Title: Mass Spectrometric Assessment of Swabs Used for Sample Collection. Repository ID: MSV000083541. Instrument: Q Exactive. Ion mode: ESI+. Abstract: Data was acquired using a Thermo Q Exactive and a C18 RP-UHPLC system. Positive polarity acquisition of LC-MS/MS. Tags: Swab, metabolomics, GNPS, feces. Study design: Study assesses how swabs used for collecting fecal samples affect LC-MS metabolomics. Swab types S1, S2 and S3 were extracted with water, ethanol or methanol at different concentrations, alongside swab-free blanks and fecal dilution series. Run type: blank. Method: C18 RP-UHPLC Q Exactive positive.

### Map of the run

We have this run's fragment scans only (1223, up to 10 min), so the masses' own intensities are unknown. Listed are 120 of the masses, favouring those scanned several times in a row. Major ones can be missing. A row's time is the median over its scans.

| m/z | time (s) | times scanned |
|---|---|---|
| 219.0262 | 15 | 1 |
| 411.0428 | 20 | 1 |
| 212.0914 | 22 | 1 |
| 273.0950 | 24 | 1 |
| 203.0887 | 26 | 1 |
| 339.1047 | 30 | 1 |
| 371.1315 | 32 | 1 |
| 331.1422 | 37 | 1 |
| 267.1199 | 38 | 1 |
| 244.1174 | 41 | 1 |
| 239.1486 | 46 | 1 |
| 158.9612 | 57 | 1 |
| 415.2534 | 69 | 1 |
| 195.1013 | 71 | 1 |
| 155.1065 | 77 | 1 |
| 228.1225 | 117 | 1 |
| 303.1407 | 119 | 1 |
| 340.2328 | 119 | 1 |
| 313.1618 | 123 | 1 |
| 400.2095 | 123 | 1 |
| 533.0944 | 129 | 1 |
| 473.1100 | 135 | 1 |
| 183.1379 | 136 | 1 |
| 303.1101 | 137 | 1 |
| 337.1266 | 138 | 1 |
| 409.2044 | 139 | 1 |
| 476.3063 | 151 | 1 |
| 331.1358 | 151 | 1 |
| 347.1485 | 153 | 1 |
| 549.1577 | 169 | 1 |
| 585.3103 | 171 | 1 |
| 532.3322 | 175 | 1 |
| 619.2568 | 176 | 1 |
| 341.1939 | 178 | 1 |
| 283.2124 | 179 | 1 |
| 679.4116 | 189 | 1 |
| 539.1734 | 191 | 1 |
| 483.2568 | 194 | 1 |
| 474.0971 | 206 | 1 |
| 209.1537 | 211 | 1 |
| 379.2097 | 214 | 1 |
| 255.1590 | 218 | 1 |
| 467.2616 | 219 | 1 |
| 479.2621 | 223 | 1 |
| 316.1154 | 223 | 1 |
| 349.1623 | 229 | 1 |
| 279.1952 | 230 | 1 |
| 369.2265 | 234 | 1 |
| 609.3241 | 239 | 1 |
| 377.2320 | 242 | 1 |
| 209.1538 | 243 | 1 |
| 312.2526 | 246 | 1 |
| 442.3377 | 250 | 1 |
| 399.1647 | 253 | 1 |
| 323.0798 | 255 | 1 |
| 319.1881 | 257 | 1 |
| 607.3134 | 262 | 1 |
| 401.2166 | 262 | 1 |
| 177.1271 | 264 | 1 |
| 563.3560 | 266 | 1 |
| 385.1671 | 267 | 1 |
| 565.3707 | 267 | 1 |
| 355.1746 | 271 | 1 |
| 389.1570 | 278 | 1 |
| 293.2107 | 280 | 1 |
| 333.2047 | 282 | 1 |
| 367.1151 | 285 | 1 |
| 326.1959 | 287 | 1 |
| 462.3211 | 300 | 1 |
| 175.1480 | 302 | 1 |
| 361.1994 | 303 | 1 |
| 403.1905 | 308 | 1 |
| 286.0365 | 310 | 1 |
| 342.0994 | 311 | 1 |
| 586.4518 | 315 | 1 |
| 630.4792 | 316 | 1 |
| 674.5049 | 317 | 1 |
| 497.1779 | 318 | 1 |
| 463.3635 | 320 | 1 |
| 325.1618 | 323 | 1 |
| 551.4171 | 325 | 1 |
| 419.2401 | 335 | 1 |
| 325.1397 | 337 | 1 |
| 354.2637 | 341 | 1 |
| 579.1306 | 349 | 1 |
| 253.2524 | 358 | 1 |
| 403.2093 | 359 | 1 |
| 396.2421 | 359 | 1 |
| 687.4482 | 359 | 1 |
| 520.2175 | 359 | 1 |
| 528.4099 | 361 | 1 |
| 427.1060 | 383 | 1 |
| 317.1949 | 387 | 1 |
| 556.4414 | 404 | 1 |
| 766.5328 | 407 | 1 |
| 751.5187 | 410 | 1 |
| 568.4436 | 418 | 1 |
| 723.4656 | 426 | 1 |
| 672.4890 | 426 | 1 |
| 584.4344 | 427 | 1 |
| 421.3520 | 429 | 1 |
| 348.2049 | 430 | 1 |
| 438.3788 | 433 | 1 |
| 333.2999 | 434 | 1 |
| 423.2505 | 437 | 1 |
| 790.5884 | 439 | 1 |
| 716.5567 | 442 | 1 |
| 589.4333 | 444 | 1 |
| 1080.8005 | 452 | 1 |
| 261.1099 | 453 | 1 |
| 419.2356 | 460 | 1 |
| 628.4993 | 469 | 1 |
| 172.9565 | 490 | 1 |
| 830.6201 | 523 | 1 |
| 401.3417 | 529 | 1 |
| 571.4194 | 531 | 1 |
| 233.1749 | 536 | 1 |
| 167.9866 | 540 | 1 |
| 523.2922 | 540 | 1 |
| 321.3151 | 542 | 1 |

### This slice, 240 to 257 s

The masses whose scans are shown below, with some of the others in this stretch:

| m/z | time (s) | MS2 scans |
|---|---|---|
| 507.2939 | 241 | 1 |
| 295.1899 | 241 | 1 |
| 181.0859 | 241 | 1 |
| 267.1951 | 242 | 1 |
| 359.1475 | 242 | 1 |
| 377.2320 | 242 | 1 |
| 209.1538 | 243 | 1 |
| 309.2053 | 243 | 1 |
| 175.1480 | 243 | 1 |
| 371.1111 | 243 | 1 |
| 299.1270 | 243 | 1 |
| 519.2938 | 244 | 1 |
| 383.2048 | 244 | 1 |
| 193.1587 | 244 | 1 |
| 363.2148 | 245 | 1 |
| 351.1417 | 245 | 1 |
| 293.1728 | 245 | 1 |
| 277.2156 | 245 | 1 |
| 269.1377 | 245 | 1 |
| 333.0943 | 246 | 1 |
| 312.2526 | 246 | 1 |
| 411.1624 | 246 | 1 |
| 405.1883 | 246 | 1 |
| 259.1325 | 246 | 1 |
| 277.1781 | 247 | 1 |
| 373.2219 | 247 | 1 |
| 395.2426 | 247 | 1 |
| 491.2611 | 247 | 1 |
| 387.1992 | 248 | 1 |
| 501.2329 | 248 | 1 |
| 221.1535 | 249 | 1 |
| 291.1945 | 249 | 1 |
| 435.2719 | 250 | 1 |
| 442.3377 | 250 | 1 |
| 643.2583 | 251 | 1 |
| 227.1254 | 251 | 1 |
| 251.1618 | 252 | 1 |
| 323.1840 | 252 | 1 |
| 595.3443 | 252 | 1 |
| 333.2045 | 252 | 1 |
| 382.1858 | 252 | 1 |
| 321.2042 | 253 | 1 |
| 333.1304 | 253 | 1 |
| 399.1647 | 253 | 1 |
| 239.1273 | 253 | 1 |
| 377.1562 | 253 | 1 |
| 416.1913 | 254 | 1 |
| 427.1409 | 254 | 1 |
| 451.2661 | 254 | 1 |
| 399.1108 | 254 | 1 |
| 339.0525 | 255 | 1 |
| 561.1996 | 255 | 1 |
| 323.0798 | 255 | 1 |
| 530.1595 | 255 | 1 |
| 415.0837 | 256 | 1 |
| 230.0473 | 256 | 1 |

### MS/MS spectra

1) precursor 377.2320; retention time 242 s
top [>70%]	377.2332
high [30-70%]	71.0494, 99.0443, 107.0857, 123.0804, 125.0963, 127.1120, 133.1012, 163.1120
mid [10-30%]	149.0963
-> Best ion formula, uncertain: C22H33O5+. (p = 0.84).
Fragment ions:
71.0494: C4H7O+
99.0443: C5H7O2+
107.0857: C8H11+
123.0804: C8H11O+
125.0963: C8H13O+
127.1120: C8H15O+
133.1012: C10H13+
149.0963: C10H13O+
163.1120: C11H15O+
377.2332: C22H33O5+ (precursor)

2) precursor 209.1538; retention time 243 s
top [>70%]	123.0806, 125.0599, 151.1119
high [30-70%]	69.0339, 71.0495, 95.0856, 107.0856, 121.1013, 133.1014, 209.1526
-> Ion C13H21O2+, likely [M+H]+ of C13H20O2; structure open. (p = 0.77).
Fragment ions:
69.0339: C4H5O+
71.0495: C4H7O+
95.0856: C7H11+
107.0856: C8H11+
121.1013: C9H13+ (loss of C4H8O2)
123.0806: C8H11O+ (loss of C5H10O)
125.0599: C7H9O2+ (loss of C6H12)
133.1014: C10H13+ (loss of C3H8O2)
151.1119: C10H15O+ (loss of C3H6O)
209.1526: C13H21O2+ (precursor)
Chance of each structure for C13H20O2 [M+H]+:
CC(=O)C=CC12OC1(C)CCCC2(C)C: 0.11
hydroxy-beta-ionone, CC(=O)C=CC1=C(C)CC(O)CC1(C)C: 0.05
other: 0.84

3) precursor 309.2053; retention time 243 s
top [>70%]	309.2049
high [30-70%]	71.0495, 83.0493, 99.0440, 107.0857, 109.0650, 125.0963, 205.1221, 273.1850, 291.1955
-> Ion formula C18H29O4+; adduct and structure open. (p = 1.00).
Fragment ions:
71.0495: C4H7O+
83.0493: C5H7O+
99.0440: C5H7O2+
107.0857: C8H11+
109.0650: C7H9O+
125.0963: C8H13O+
205.1221: C13H17O2+
273.1850: C18H25O2+ (loss of 2 H2O)
291.1955: C18H27O3+ (loss of H2O)
309.2049: C18H29O4+ (precursor)

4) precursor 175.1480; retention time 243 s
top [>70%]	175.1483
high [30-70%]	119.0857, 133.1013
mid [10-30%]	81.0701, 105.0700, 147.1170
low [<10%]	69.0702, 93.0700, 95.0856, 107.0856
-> Ion formula C13H19+; adduct and structure open. May be an in-source fragment. (p = 1.00).
Fragment ions:
69.0702: C5H9+
81.0701: C6H9+ (loss of C7H10)
93.0700: C7H9+ (loss of C6H10)
95.0856: C7H11+ (loss of C6H8)
105.0700: C8H9+ (loss of C5H10)
107.0856: C8H11+ (loss of C5H8)
119.0857: C9H11+ (loss of C4H8)
133.1013: C10H13+ (loss of C3H6)
147.1170: C11H15+ (loss of C2H4)
175.1483: C13H19+ (precursor)

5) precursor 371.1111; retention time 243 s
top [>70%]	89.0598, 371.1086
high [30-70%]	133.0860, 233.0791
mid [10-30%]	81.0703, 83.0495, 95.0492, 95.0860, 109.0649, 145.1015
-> Small ions: 145.1015 C11H13+, 133.0860 C6H13O3+, 109.0649 C7H9O+, 95.0860 C7H11+, 95.0492 C6H7O+, 89.0598 C4H9O2+, 83.0495 C5H7O+, 81.0703 C6H9+. Possible markers: 133.0860 (polyethylene glycol unit), 89.0598 (polyethylene glycol unit). No confident formula. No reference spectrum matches.

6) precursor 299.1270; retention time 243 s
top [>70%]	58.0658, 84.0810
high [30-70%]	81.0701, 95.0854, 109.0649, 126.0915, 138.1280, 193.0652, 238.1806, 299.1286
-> Small ions: 138.1280 C9H16N+, 126.0915 C7H12NO+, 109.0649 C7H9O+, 95.0854 C7H11+, 84.0810 C5H10N+, 81.0701 C6H9+, 58.0658 C3H8N+. Possible markers: 84.0810 (lysine or pipecolate immonium). No confident formula. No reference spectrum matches.

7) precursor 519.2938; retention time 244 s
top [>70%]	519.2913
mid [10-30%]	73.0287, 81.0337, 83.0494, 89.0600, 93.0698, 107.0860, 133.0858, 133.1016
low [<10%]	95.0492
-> Ion C27H44NaO8+, likely [M+Na]+ of C27H44O8; structure open. A better scan would help confirm this. (p = 0.71).
Fragment ions:
73.0287: C3H5O2+
81.0337: C5H5O+
83.0494: C5H7O+
93.0698: C7H9+
95.0492: C6H7O+
107.0860: C8H11+
133.1016: C10H13+
519.2913: C27H44NaO8+ (precursor)
Chance of each structure for C27H44O8 [M+Na]+:
muristerone a, CC(C)CCC(O)C(C)(O)C1CCC2(O)C3=CC(=O)C4(O)CC(O)C(O)CC4(C)C3C(O)CC12C: 0.05
CC(C)(O)CCC(O)C(C)(O)C1CCC2(O)C3=CC(=O)C4(O)CC(O)C(O)CC4(C)C3CCC12C: 0.04
Turkesterone, CC(C)(O)CCC(O)C(C)(O)C1CCC2(O)C3=CC(=O)C4CC(O)C(O)CC4(C)C3C(O)CC12C: 0.04
other: 0.87

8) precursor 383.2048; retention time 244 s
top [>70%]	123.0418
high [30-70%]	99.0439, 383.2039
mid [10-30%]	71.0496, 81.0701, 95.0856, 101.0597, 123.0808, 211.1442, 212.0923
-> Small ions: 123.0808 C8H11O+, 101.0597 C5H9O2+, 99.0439 C5H7O2+, 95.0856 C7H11+, 81.0701 C6H9+, 71.0496 C4H7O+. No confident formula. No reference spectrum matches.

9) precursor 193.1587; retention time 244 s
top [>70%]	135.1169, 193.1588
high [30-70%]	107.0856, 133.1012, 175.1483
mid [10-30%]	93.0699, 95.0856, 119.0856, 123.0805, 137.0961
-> Ion formula C13H21O+; adduct and structure open. (p = 1.00).
Fragment ions:
93.0699: C7H9+
95.0856: C7H11+ (loss of C6H10O)
107.0856: C8H11+ (loss of C5H10O)
119.0856: C9H11+ (loss of C4H10O)
123.0805: C8H11O+ (loss of C5H10)
133.1012: C10H13+ (loss of C3H8O)
135.1169: C10H15+ (loss of C3H6O)
137.0961: C9H13O+ (loss of C4H8)
175.1483: C13H19+ (loss of H2O)
193.1588: C13H21O+ (precursor)

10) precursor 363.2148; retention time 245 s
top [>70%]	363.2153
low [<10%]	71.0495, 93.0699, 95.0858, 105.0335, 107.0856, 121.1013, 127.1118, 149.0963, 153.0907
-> Best ion formula, uncertain: C21H31O5+. (p = 0.60).
Fragment ions:
71.0495: C4H7O+
93.0699: C7H9+
95.0858: C7H11+
105.0335: C7H5O+
107.0856: C8H11+
121.1013: C9H13+
127.1118: C8H15O+
149.0963: C10H13O+
153.0907: C9H13O2+
363.2153: C21H31O5+ (precursor)

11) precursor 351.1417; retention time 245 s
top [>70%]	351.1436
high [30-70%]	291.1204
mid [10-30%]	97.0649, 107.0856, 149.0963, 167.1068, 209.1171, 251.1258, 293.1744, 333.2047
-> Ion C16H24NaO7+, likely [M+Na]+ of C16H24O7; structure open. (p = 0.81).
Fragment ions:
97.0649: C6H9O+
107.0856: C8H11+
149.0963: C10H13O+
167.1068: C10H15O2+
209.1171: C12H17O3+
251.1258: C12H20NaO4+
291.1204: C14H20NaO5+ (loss of C2H4O2)
351.1436: C16H24NaO7+ (precursor)

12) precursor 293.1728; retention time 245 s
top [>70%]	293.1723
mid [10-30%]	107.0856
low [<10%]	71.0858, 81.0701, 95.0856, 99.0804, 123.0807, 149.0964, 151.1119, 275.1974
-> Best ion formula, uncertain: C15H26NaO4+. Another ion of the same compound would help confirm this. (p = 0.69).
Fragment ions:
71.0858: C5H11+
81.0701: C6H9+
95.0856: C7H11+
99.0804: C6H11O+
107.0856: C8H11+
123.0807: C8H11O+
149.0964: C10H13O+
151.1119: C10H15O+
293.1723: C15H26NaO4+ (precursor)

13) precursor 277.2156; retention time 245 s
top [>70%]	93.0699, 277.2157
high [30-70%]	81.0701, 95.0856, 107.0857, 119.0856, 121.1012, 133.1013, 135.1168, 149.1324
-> Ion formula C18H29O2+; adduct and structure open. (p = 1.00).
Fragment ions:
81.0701: C6H9+
93.0699: C7H9+
95.0856: C7H11+
107.0857: C8H11+
119.0856: C9H11+
121.1012: C9H13+
133.1013: C10H13+
135.1168: C10H15+
149.1324: C11H17+
277.2157: C18H29O2+ (precursor)

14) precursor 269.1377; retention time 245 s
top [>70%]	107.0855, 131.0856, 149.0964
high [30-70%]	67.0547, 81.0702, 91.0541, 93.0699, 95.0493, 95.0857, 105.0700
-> Ion C14H21O5+, likely [M+H]+ of C14H20O5; structure open. (p = 0.84).
Fragment ions:
67.0547: C5H7+
81.0702: C6H9+
91.0541: C7H7+
93.0699: C7H9+
95.0493: C6H7O+
95.0857: C7H11+
105.0700: C8H9+
107.0855: C8H11+
131.0856: C10H11+
149.0964: C10H13O+

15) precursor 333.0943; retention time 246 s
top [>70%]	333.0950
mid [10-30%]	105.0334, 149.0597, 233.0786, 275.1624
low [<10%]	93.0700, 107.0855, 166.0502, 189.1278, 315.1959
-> Ion C15H18NaO7+, likely [M+Na]+ of C15H18O7; structure open. A better scan would help confirm this. (p = 0.72).
Fragment ions:
93.0700: C7H9+
105.0334: C7H5O+
107.0855: C8H11+
149.0597: C9H9O2+
233.0786: C11H14NaO4+
333.0950: C15H18NaO7+ (precursor)

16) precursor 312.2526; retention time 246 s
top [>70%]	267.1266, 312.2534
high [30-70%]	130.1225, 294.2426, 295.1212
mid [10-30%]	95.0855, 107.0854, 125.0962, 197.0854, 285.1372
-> Ion formula C18H34NO3+; adduct and structure open. Another ion of the same compound would help confirm this.

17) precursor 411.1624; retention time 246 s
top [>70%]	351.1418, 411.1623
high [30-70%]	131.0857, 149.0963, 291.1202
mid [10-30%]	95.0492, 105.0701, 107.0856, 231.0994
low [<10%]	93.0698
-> Ion C18H28NaO9+, likely [M+Na]+ of C18H28O9; structure open. (p = 0.95).
Fragment ions:
93.0698: C7H9+
95.0492: C6H7O+
105.0701: C8H9+
107.0856: C8H11+
131.0857: C10H11+
149.0963: C10H13O+
231.0994: C12H16NaO3+
291.1202: C14H20NaO5+
351.1418: C16H24NaO7+ (loss of C2H4O2)
411.1623: C18H28NaO9+ (precursor)

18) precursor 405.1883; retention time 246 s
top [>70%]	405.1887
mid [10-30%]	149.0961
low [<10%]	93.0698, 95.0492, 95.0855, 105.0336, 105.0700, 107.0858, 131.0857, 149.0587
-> Ion C20H30NaO7+, likely [M+Na]+ of C20H30O7; structure open. A better scan would help confirm this. (p = 0.86).
Fragment ions:
93.0698: C7H9+
95.0492: C6H7O+
95.0855: C7H11+
105.0336: C7H5O+
105.0700: C8H9+
107.0858: C8H11+
131.0857: C10H11+
149.0961: C10H13O+
405.1887: C20H30NaO7+ (precursor)

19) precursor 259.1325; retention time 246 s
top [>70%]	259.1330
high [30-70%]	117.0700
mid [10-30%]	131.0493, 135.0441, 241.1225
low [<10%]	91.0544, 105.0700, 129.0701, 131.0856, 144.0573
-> Ion formula C16H19O3+; adduct and structure open. (p = 1.00).
Fragment ions:
91.0544: C7H7+
105.0700: C8H9+
117.0700: C9H9+
129.0701: C10H9+
131.0493: C9H7O+
131.0856: C10H11+
135.0441: C8H7O2+
144.0573: C10H8O+•
241.1225: C16H17O2+ (loss of H2O)
259.1330: C16H19O3+ (precursor)

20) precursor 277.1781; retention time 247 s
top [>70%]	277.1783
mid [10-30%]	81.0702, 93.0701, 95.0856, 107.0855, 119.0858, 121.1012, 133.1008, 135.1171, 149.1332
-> Best ion formula, uncertain: C15H26NaO3+. (p = 0.72).
Fragment ions:
81.0702: C6H9+
93.0701: C7H9+
95.0856: C7H11+
107.0855: C8H11+
119.0858: C9H11+
121.1012: C9H13+
133.1008: C10H13+
135.1171: C10H15+
149.1332: C11H17+
277.1783: C15H26NaO3+ (precursor)

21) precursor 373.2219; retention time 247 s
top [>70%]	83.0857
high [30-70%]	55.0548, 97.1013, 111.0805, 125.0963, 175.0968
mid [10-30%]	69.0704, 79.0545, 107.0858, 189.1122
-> Best ion formula, uncertain: C19H33O7+. (p = 0.88).
Fragment ions:
55.0548: C4H7+
69.0704: C5H9+
79.0545: C6H7+
83.0857: C6H11+
97.1013: C7H13+
107.0858: C8H11+
111.0805: C7H11O+
125.0963: C8H13O+
175.0968: C8H15O4+
189.1122: C9H17O4+

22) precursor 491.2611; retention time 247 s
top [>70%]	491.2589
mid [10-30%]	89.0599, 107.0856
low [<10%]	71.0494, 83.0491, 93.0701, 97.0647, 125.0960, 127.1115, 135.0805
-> Small ions: 135.0805 C9H11O+, 127.1115 C8H15O+, 125.0960 C8H13O+, 107.0856 C8H11+, 97.0647 C6H9O+, 93.0701 C7H9+, 89.0599 C4H9O2+, 83.0491 C5H7O+, 71.0494 C4H7O+. Possible markers: 89.0599 (polyethylene glycol unit). Candidate ion formulas, none certain: C22H39N2O10+ 0.16. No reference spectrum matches. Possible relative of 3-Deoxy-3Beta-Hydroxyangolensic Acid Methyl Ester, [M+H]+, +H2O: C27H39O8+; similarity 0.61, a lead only.

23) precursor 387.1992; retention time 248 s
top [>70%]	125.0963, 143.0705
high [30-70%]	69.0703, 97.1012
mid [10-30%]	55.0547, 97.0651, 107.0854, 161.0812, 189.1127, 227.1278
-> Ion C19H31O8+, likely [M+H]+ of C19H30O8; structure open. (p = 0.76).
Fragment ions:
55.0547: C4H7+
69.0703: C5H9+
97.0651: C6H9O+
97.1012: C7H13+
107.0854: C8H11+
125.0963: C8H13O+
143.0705: C7H11O3+
161.0812: C7H13O4+
189.1127: C9H17O4+
227.1278: C12H19O4+

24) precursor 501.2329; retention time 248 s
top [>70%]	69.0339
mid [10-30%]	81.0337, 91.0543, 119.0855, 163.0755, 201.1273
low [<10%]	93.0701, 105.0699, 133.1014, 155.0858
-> Candidate ion formulas, none certain: C24H37O11+ 0.88. Assuming C24H37O11+: fragment formulas: 201.1273 C14H17O+, 163.0755 C10H11O2+, 155.0858 C12H11+, 133.1014 C10H13+, 119.0855 C9H11+, 105.0699 C8H9+, 93.0701 C7H9+, 91.0543 C7H7+, 81.0337 C5H5O+, 69.0339 C4H5O+. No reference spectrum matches.

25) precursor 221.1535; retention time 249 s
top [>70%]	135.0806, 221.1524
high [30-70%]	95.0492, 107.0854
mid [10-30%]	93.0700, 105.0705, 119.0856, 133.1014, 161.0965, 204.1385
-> Ion formula C14H21O2+; adduct and structure open. (p = 1.00).
Fragment ions:
93.0700: C7H9+
95.0492: C6H7O+
105.0705: C8H9+
107.0854: C8H11+
119.0856: C9H11+
133.1014: C10H13+ (loss of C4H8O2)
135.0806: C9H11O+ (loss of C5H10O)
161.0965: C11H13O+ (loss of C3H8O)
221.1524: C14H21O2+ (precursor)

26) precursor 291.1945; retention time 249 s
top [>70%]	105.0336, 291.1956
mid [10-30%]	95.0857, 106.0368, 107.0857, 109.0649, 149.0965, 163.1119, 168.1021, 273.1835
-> Ion formula C18H27O3+; adduct and structure open. (p = 1.00).
Fragment ions:
95.0857: C7H11+
105.0336: C7H5O+
107.0857: C8H11+
109.0649: C7H9O+
149.0965: C10H13O+
163.1119: C11H15O+
291.1956: C18H27O3+ (precursor)

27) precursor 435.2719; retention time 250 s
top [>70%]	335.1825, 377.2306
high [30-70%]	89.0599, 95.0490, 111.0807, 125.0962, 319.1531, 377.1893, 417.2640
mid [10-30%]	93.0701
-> Small ions: 125.0962 C8H13O+, 111.0807 C7H11O+, 95.0490 C6H7O+, 93.0701 C7H9+, 89.0599 C4H9O2+. Possible markers: 89.0599 (polyethylene glycol unit). No confident formula. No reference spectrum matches.

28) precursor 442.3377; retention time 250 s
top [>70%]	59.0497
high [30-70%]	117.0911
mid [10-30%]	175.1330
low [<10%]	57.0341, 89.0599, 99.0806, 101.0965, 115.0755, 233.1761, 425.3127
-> Likely PPG (7), CC(O)COC(C)COC(C)COC(C)COC(C)COC(C)COC(C)CO (C21H44O8, [M+NH4]+). (p = 0.86). Class: Organooxygen compounds.
Fragment ions:
57.0341: C3H5O+
59.0497: C3H7O+
117.0911: C6H13O2+
175.1330: C9H19O3+
Chance of each structure for C21H44O8 [M+NH4]+:
PPG (7), CC(O)COC(C)COC(C)COC(C)COC(C)COC(C)COC(C)CO: 0.86
CC(O)COCC(C)OCC(C)OCC(C)OCC(C)OCC(C)OCC(C)O: 0.03
other: 0.11

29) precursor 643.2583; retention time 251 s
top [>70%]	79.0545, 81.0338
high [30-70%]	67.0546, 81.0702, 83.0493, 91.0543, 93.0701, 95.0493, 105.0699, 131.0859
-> Candidate ion formulas, none certain: C30H43O15+ 0.87. The first would be C30H42O15 as [M+H]+. Assuming C30H43O15+: fragments: 131.0859 C10H11+, 105.0699 C8H9+, 95.0493 C6H7O+, 93.0701 C7H9+, 91.0543 C7H7+, 83.0493 C5H7O+, 81.0702 C6H9+, 81.0338 C5H5O+, 79.0545 C6H7+, 67.0546 C5H7+. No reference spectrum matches.

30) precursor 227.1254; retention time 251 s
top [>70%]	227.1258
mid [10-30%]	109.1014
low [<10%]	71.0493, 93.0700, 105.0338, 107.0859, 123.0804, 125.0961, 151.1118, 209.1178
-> Best ion formula, uncertain: C10H20NaO4+. This spectrum alone may not be enough to confirm it. (p = 0.75).
Fragment ions:
71.0493: C4H7O+
93.0700: C7H9+
107.0859: C8H11+
109.1014: C8H13+
123.0804: C8H11O+
125.0961: C8H13O+
151.1118: C10H15O+
227.1258: C10H20NaO4+ (precursor)

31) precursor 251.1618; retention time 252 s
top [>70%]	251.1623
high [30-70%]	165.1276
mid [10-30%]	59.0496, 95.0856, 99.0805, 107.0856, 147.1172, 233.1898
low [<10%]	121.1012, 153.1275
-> Small ions: 153.1275 C10H17O+, 99.0805 C6H11O+, 95.0856 C7H11+, 59.0496 C3H7O+. Candidate ion formulas, none certain: C13H24NaO3+ 0.09. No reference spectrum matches.

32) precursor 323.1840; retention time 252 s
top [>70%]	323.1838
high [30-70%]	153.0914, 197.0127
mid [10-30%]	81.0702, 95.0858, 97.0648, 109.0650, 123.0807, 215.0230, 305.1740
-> Neutral losses: H2O to 305.1740. Small ions: 153.0914 C9H13O2+, 123.0807 C8H11O+, 109.0650 C7H9O+, 97.0648 C6H9O+, 95.0858 C7H11+, 81.0702 C6H9+. No confident formula. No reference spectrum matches.

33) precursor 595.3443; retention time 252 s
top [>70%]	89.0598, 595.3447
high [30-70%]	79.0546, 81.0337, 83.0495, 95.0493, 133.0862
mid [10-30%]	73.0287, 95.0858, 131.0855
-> Small ions: 133.0862 C6H13O3+, 131.0855 C10H11+, 95.0858 C7H11+, 95.0493 C6H7O+, 89.0598 C4H9O2+, 83.0495 C5H7O+, 81.0337 C5H5O+, 79.0546 C6H7+, 73.0287 C3H5O2+. Possible markers: 133.0862 (polyethylene glycol unit), 89.0598 (polyethylene glycol unit). Candidate ion formulas, none certain: C30H52NaO10+ 0.30. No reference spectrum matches.

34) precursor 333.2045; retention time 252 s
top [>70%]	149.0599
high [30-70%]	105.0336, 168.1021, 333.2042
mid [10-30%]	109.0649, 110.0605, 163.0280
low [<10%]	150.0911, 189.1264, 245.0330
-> Best ion formula, uncertain: C20H29O4+. (p = 0.51).
Fragment ions:
105.0336: C7H5O+
109.0649: C7H9O+
149.0599: C9H9O2+
333.2042: C20H29O4+ (precursor)

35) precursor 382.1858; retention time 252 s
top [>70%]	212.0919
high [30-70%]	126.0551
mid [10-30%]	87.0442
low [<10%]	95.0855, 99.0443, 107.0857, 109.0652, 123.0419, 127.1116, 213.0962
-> Candidate ion formulas, none certain: C19H28NO7+ 0.81. Assuming C19H28NO7+: fragment formulas: 212.0919 C10H14NO4+, 127.1116 C8H15O+, 107.0857 C8H11+, 99.0443 C5H7O2+, 95.0855 C7H11+, 87.0442 C4H7O2+. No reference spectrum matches.

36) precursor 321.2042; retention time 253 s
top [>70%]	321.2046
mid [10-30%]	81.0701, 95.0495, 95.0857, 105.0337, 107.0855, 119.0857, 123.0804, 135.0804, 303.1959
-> The ion is best explained as C19H29O4+.
Fragment ions:
81.0701: C6H9+
95.0495: C6H7O+
95.0857: C7H11+
105.0337: C7H5O+
107.0855: C8H11+
119.0857: C9H11+
123.0804: C8H11O+
135.0804: C9H11O+
303.1959: C19H27O3+ (loss of H2O)
321.2046: C19H29O4+ (precursor)

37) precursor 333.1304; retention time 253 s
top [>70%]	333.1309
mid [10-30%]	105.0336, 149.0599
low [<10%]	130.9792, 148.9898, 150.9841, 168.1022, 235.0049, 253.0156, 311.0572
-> Ion C16H22NaO6+, likely [M+Na]+ of C16H22O6; structure open. (p = 0.77).
Fragment ions:
105.0336: C7H5O+
149.0599: C9H9O2+
333.1309: C16H22NaO6+ (precursor)

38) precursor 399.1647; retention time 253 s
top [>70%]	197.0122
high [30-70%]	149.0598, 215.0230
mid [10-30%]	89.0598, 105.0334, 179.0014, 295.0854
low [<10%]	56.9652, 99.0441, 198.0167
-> Ion formula C19H27O9+; adduct and structure open. A better scan would help confirm this. Much of the strong signal is not assigned to this ion.

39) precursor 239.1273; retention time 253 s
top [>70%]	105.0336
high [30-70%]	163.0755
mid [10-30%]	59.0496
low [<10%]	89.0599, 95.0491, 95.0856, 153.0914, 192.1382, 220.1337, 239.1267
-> Ion C13H19O4+, likely [M+H]+ of C13H18O4; structure open. (p = 0.89). Class: Benzene and substituted derivatives.
Fragment ions:
59.0496: C3H7O+
89.0599: C4H9O2+
95.0491: C6H7O+
95.0856: C7H11+
105.0336: C7H5O+
153.0914: C9H13O2+ (loss of C4H6O2)
163.0755: C10H11O2+ (loss of C3H8O2)
239.1267: C13H19O4+ (precursor)

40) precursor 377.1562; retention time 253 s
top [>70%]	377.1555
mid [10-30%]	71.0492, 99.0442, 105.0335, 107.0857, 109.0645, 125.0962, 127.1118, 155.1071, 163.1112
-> Small ions: 155.1071 C9H15O2+, 127.1118 C8H15O+, 125.0962 C8H13O+, 109.0645 C7H9O+, 107.0857 C8H11+, 99.0442 C5H7O2+, 71.0492 C4H7O+. Candidate ion formulas, none certain: C18H26NaO7+ 0.24. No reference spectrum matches.

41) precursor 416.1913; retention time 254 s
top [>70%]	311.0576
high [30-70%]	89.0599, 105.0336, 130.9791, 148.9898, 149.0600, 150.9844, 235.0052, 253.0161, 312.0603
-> Ion formula C19H30NO9+; adduct and structure open. A better scan would help confirm this. Much of the strong signal is not assigned to this ion.

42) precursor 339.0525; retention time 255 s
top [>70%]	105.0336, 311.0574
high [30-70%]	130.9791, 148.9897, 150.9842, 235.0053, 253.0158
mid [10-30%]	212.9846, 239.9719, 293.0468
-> Reads as iron adduct ion (FeC14H19O6+). (p = 0.56)

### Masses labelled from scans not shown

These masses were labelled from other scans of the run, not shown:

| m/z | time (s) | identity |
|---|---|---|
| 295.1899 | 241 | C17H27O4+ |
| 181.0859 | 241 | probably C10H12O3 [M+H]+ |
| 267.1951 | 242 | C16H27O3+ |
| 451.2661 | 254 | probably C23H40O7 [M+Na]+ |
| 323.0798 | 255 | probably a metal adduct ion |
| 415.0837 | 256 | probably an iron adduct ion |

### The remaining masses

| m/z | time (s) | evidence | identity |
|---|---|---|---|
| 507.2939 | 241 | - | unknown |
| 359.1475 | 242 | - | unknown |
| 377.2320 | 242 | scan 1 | tentatively C22H33O5+ |
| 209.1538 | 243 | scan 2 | probably C13H20O2 [M+H]+ |
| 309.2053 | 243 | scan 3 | C18H29O4+ |
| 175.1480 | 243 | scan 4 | C13H19+ |
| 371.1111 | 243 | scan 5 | unknown |
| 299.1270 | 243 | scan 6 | unknown |
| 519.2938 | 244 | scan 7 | probably C27H44O8 [M+Na]+ |
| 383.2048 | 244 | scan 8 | unknown |
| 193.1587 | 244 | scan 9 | C13H21O+ |
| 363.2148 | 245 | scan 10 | tentatively C21H31O5+ |
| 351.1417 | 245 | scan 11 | probably C16H24O7 [M+Na]+ |
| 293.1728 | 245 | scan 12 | tentatively C15H26NaO4+ |
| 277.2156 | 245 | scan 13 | C18H29O2+ |
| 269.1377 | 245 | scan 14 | probably C14H20O5 [M+H]+ |
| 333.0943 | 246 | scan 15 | probably C15H18O7 [M+Na]+ |
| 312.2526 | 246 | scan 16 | probably C18H34NO3+ |
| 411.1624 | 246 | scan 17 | probably C18H28O9 [M+Na]+ |
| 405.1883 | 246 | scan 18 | probably C20H30O7 [M+Na]+ |
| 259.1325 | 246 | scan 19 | C16H19O3+ |
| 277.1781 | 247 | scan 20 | tentatively C15H26NaO3+ |
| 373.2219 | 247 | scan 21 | tentatively C19H33O7+ |
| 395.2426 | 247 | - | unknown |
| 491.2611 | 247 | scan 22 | unknown |
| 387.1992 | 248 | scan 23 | probably C19H30O8 [M+H]+ |
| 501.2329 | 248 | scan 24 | unknown |
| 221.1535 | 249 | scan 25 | C14H21O2+ |
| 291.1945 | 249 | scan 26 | C18H27O3+ |
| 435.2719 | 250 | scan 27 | unknown |
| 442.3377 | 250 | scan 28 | likely PPG (7), C21H44O8 [M+NH4]+, usually a lab contaminant |
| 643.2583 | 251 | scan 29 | unknown |
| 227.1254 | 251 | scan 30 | tentatively C10H20NaO4+ |
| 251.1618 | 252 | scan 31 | unknown |
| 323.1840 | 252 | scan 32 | unknown |
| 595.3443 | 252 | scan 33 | unknown |
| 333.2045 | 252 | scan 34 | tentatively C20H29O4+ |
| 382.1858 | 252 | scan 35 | unknown |
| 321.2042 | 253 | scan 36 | C19H29O4+ |
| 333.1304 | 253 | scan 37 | probably C16H22O6 [M+Na]+ |
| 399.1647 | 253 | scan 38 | probably C19H27O9+ (the spectrum may be mixed) |
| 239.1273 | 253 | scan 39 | probably C13H18O4 [M+H]+ |
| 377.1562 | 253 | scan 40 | unknown |
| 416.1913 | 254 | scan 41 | probably C19H30NO9+ (the spectrum may be mixed) |
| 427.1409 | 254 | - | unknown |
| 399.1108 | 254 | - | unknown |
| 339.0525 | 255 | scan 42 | probably an iron adduct ion |
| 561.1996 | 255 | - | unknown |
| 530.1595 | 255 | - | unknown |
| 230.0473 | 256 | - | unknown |